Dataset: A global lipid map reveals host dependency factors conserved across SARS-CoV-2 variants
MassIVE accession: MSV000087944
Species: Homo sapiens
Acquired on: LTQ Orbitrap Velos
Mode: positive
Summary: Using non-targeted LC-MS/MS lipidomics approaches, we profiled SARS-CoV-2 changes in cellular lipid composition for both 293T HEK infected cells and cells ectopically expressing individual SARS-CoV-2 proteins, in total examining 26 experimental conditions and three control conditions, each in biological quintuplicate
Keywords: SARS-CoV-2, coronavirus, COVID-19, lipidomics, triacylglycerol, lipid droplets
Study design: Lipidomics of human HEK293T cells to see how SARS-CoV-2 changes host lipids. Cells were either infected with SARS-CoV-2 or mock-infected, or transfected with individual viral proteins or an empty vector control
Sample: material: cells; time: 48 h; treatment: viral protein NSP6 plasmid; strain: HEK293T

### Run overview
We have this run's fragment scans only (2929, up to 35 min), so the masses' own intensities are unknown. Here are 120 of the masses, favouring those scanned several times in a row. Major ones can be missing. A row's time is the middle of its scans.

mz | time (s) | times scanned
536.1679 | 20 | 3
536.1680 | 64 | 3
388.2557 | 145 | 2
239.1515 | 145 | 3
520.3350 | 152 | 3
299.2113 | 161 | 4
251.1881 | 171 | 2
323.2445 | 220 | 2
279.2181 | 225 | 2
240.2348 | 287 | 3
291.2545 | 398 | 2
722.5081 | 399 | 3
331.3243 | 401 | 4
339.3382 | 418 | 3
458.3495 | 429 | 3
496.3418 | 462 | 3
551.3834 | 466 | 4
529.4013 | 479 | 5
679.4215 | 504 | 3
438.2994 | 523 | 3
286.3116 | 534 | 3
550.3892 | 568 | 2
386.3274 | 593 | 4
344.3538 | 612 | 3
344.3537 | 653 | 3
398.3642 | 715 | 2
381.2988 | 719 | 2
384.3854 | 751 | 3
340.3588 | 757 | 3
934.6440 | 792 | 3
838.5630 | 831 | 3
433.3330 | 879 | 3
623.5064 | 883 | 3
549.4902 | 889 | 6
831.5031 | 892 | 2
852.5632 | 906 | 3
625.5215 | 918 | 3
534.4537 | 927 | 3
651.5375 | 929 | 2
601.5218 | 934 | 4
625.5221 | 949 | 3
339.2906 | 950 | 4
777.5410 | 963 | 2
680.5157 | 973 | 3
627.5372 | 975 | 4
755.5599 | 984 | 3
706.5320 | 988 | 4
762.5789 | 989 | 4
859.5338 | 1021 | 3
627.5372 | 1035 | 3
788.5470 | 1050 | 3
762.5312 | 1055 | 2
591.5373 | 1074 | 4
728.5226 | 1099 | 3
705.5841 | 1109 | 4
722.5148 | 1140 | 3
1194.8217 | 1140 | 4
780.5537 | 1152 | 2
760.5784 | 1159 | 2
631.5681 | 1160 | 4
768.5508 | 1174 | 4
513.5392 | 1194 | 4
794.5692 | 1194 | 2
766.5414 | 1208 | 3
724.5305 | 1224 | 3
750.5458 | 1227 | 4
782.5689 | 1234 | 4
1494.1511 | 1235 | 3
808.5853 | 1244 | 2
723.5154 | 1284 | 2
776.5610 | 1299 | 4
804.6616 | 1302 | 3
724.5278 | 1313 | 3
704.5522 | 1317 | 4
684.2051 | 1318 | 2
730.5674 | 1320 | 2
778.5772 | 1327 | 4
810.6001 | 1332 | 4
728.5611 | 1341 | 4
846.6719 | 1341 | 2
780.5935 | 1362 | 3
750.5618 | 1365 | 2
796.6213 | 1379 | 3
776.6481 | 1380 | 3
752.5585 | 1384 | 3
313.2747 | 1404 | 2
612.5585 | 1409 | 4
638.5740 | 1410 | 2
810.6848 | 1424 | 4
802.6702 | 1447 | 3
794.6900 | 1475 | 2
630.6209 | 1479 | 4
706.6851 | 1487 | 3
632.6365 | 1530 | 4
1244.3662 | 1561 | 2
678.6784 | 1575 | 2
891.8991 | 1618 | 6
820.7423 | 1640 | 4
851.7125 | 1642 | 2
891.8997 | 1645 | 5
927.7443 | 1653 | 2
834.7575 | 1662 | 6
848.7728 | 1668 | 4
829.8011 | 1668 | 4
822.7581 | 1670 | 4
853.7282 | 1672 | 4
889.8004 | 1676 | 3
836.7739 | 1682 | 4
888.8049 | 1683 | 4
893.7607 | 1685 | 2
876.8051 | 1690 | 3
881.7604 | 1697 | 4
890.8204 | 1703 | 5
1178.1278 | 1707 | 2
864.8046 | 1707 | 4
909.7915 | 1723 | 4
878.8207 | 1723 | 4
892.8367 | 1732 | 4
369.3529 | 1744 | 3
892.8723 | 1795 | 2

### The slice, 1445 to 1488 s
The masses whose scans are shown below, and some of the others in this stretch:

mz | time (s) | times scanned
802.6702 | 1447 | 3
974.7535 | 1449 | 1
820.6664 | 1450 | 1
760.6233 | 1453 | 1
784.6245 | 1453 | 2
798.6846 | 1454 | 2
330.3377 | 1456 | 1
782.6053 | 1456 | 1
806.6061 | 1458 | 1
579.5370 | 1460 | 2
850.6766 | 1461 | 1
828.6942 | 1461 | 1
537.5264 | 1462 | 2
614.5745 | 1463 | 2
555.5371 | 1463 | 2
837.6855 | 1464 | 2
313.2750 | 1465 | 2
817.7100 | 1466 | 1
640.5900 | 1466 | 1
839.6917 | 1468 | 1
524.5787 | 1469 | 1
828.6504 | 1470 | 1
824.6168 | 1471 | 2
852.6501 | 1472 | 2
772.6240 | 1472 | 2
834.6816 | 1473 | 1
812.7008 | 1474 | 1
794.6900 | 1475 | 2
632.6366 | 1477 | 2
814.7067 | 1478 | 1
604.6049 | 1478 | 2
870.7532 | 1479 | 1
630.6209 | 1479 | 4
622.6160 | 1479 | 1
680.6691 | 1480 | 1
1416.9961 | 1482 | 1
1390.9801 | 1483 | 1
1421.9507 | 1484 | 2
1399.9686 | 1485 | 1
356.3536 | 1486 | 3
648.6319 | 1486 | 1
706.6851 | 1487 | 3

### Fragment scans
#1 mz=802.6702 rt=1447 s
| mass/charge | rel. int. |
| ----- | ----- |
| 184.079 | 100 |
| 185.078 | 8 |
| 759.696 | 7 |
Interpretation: Composition C46H93NO7P+; not identified further. This scan alone may not settle the call.

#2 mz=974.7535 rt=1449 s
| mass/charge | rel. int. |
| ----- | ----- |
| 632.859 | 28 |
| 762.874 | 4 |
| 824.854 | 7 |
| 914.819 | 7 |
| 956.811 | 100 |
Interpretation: Ion formula probably C54H104NO13+. This scan alone may not settle the call. Much of the strong signal is not assigned to this ion.

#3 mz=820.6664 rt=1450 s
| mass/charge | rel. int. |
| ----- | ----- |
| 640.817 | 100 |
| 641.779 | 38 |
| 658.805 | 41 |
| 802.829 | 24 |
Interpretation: Ion formula probably C47H91NNaO8+. This ion alone may not settle the call.

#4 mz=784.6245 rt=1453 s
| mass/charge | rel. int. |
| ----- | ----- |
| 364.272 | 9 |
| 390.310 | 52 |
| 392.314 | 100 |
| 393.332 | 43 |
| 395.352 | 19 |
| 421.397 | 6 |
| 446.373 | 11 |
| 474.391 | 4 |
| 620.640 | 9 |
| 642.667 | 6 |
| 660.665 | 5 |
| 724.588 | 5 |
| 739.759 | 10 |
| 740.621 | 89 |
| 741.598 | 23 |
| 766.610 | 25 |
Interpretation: Ion formula probably C45H87NO7P+.

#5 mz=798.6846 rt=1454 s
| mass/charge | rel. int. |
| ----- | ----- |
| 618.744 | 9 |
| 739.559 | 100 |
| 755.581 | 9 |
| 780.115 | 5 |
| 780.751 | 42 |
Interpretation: Ion formula probably C47H92NO8+. This scan alone may not settle the call. Much of the strong signal is not assigned to this ion.

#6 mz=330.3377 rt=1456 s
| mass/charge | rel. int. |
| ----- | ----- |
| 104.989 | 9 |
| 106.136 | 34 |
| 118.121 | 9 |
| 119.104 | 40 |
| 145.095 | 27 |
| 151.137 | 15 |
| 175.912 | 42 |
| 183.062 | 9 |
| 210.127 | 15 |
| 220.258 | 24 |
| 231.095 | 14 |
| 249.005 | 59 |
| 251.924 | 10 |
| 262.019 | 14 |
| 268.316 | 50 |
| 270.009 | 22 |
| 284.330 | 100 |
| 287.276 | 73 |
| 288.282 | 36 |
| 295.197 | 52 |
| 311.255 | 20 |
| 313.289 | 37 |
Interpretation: Ion formula probably C20H44NO2+. Much of the strong signal is not assigned to this ion.

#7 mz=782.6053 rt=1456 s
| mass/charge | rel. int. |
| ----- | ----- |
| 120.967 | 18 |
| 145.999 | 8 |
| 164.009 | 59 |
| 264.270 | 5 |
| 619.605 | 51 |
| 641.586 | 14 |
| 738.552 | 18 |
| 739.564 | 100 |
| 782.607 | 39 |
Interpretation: Tentatively the lipid PE O-38:1 (C43H86NO7P, [M+Na]+). Estimated probability 0.89.
Peak assignments:
  145.999 C2H6NNaO3P+
  164.009 C2H8NNaO4P+
  264.270 C18H34N+
  641.586 C41H78NaO3+
  739.564 C41H81NaO7P+
  782.607 precursor

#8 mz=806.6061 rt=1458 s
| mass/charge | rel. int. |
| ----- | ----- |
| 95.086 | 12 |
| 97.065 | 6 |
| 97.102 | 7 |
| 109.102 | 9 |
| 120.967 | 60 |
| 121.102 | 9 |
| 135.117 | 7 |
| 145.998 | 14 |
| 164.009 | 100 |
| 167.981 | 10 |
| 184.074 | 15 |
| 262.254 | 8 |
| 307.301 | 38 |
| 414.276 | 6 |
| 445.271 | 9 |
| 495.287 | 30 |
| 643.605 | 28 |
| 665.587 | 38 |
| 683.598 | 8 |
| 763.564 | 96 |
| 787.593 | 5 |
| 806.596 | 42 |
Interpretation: Ion formula probably C45H86NNaO7P+. Estimated probability 0.65. Likely class: Glycerophospholipids.
Peak assignments:
  95.086 C7H11+
  97.065 C6H9O+
  97.102 C7H13+
  109.102 C8H13+
  121.102 C9H13+
  135.117 C10H15+
  145.998 C2H6NNaO3P+
  164.009 C2H8NNaO4P+
  262.254 C18H32N+
  307.301 C21H39O+
  414.276 C20H42NNaO4P+
  445.271 C21H43NaO6P+
  495.287 C25H45NaO6P+
  665.587 C43H78NaO3+
  683.598 C43H80NaO4+
  763.564 C43H81NaO7P+

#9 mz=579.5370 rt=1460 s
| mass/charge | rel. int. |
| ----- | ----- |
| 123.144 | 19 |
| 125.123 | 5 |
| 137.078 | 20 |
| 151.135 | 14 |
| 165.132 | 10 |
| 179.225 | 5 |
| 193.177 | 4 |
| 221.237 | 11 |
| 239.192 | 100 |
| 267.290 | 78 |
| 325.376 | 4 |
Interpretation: Composition C37H71O4+; not identified further. This scan alone may not settle the call. Much of the strong signal is not assigned to this ion.

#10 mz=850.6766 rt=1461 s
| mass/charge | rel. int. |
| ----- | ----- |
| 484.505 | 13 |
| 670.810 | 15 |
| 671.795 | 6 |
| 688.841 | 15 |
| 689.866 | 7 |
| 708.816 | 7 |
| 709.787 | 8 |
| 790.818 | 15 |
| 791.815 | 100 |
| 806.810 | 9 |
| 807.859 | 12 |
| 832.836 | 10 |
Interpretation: Ion formula probably C48H93NNaO9+. This ion alone may not settle the call.

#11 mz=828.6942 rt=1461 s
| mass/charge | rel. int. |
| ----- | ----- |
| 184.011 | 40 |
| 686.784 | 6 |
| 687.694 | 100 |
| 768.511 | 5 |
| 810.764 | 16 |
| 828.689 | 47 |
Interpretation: Likely the lipid HexCer 42:0;O4 (C48H95NO10, [M+H-H2O]+). This scan alone may not settle the call. Estimated probability 0.71.

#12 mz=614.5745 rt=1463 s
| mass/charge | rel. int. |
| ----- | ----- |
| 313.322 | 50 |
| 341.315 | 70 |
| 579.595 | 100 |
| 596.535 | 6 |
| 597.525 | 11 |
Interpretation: Ion formula probably C37H76NO5+. This scan alone may not settle the call. Much of the strong signal is not assigned to this ion.

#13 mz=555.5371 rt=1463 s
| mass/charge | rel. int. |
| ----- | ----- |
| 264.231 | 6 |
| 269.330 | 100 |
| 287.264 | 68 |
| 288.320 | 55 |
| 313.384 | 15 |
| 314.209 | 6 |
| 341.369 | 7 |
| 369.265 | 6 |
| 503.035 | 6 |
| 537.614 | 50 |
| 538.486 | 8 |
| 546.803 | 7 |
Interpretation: Ion formula probably C35H71O4+. This ion alone may not settle the call. Much of the strong signal is not assigned to this ion.

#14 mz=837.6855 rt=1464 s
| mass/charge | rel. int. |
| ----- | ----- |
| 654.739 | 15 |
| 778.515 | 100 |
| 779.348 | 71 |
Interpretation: Ion formula probably C47H95N2NaO6P+. This scan alone may not settle the call. Much of the strong signal is not assigned to this ion.

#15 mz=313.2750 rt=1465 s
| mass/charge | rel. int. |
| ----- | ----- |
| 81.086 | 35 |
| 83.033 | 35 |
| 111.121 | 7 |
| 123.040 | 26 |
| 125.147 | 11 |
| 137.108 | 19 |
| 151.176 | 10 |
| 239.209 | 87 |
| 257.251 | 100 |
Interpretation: Ion formula probably C19H37O3+. This scan alone may not settle the call. Much of the strong signal is not assigned to this ion.

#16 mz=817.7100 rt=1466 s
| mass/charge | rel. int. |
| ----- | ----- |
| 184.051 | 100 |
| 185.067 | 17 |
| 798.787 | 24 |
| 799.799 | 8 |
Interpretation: Tentatively the lipid SM 42:1;O2 (C47H95N2O6P, [M+H]+). The selected precursor is its M+2 isotope peak. Estimated probability 0.54.

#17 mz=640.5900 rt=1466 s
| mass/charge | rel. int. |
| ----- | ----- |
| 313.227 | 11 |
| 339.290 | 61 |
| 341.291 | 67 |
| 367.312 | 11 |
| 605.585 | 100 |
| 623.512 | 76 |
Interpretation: Ion formula probably C39H78NO5+. Much of the strong signal is not assigned to this ion.

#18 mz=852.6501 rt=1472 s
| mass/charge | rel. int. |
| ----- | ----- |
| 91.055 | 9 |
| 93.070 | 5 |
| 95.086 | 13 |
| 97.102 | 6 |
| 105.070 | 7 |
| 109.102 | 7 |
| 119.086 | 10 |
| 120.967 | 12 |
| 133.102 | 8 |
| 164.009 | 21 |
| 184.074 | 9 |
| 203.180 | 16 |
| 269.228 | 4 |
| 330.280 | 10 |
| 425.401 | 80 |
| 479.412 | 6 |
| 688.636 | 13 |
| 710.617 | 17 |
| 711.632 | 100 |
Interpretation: Composition C49H91NO8P+; not identified further. Estimated probability 0.99. Likely class: Glycerophospholipids.
Peak assignments:
  91.055 C7H7+
  93.070 C7H9+
  95.086 C7H11+
  97.102 C7H13+
  105.070 C8H9+
  109.102 C8H13+
  119.086 C9H11+
  133.102 C10H13+
  184.074 C5H15NO4P+
  203.180 C15H23+
  269.228 C20H29+
  330.280 C22H36NO+
  425.401 C27H53O3+
  479.412 C30H55O4+
  711.632 C47H83O4+

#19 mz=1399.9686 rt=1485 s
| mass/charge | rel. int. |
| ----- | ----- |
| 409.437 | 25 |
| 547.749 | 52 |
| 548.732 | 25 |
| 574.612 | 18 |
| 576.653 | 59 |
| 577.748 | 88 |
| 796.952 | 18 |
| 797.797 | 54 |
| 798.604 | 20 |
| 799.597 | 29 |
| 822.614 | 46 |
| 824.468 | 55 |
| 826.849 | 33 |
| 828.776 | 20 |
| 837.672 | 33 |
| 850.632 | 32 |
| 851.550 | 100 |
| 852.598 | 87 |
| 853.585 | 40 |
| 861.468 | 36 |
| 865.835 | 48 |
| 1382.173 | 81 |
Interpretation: Ion formula probably C77H141O17P2+. This ion alone may not settle the call. Much of the strong signal is not assigned to this ion.

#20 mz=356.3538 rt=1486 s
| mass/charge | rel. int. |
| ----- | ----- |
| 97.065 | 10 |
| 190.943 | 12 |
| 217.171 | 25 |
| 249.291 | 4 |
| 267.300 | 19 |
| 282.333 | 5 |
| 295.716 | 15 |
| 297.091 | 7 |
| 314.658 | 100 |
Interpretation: Ion formula probably C22H46NO2+. Much of the strong signal is not assigned to this ion.

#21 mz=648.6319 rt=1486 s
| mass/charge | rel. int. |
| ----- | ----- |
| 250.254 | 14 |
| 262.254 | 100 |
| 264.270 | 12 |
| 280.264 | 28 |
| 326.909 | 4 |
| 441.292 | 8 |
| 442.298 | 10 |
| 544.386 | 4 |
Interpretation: C42H82NO3+; most likely C42H81NO3 as [M+H]+. No structure assigned. This scan alone may not settle the call. Estimated probability 0.93.
Peak assignments:
  250.254 C17H32N+
  262.254 C18H32N+
  264.270 C18H34N+
  280.264 C18H34NO+

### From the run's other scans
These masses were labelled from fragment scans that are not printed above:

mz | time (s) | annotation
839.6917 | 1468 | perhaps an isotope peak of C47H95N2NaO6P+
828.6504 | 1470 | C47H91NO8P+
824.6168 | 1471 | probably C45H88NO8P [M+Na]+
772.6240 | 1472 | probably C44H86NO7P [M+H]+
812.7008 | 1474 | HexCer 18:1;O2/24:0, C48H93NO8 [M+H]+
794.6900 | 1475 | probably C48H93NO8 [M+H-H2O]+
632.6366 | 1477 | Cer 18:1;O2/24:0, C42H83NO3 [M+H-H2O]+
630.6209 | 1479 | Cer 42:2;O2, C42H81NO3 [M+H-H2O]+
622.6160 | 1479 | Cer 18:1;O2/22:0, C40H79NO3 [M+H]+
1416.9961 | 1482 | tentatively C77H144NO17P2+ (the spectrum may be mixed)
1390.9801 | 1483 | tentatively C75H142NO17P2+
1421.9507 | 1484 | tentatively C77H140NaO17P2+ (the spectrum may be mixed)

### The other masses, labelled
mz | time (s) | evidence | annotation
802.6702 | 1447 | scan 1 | probably C46H93NO7P+
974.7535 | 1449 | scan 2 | tentatively C54H104NO13+ (the spectrum may be mixed)
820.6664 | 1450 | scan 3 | tentatively C47H91NNaO8+
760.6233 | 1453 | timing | probably [M+H]+ of the molecule that gives 782.6053 (tentatively PE O-38:1)
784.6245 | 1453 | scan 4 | tentatively C45H87NO7P+
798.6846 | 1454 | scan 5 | tentatively C47H92NO8+ (the spectrum may be mixed)
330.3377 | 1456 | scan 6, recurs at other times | tentatively C20H44NO2+ (the spectrum may be mixed) (perhaps background, or a peak's tail)
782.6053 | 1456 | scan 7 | tentatively PE O-38:1, C43H86NO7P [M+Na]+
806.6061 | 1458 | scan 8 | tentatively C45H86NNaO7P+
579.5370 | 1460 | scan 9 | probably C37H71O4+ (the spectrum may be mixed)
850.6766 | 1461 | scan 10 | tentatively C48H93NNaO9+
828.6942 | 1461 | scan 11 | likely HexCer 42:0;O4, C48H95NO10 [M+H-H2O]+
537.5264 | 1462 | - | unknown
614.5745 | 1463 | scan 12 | tentatively C37H76NO5+ (the spectrum may be mixed)
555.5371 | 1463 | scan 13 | tentatively C35H71O4+ (the spectrum may be mixed)
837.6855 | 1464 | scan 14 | tentatively C47H95N2NaO6P+ (the spectrum may be mixed)
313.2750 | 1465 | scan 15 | tentatively C19H37O3+ (the spectrum may be mixed)
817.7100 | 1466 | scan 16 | perhaps an isotope peak of C47H96N2O6P+
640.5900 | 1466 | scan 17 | tentatively C39H78NO5+ (the spectrum may be mixed)
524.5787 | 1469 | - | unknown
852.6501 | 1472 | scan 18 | C49H91NO8P+
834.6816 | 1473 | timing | probably [M+Na]+ of the molecule that gives 812.7008 (HexCer 18:1;O2/24:0)
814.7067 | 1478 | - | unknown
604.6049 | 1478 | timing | probably [M+H-H2O]+ of the molecule that gives 622.6160 (Cer 18:1;O2/22:0)
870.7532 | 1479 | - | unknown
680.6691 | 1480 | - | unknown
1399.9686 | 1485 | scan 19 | tentatively C77H141O17P2+ (the spectrum may be mixed)
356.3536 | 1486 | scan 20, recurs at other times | tentatively C22H46NO2+ (the spectrum may be mixed) (perhaps background, or a peak's tail)
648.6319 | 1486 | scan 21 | probably C42H81NO3 [M+H]+
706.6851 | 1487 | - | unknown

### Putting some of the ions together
- At 1456 s, 2 masses probably come from one molecule, tentatively PE O-38:1 (C43H86NO7P): 782.6053 [M+Na]+ and 760.6233 [M+H]+.
- At 1474 s, 2 masses probably come from one molecule, HexCer 18:1;O2/24:0 (C48H93NO8): 812.7008 [M+H]+ and 834.6816 [M+Na]+.
- At 1479 s, 2 masses probably come from one molecule, Cer 18:1;O2/22:0 (C40H79NO3): 622.6160 [M+H]+ and 604.6049 [M+H-H2O]+.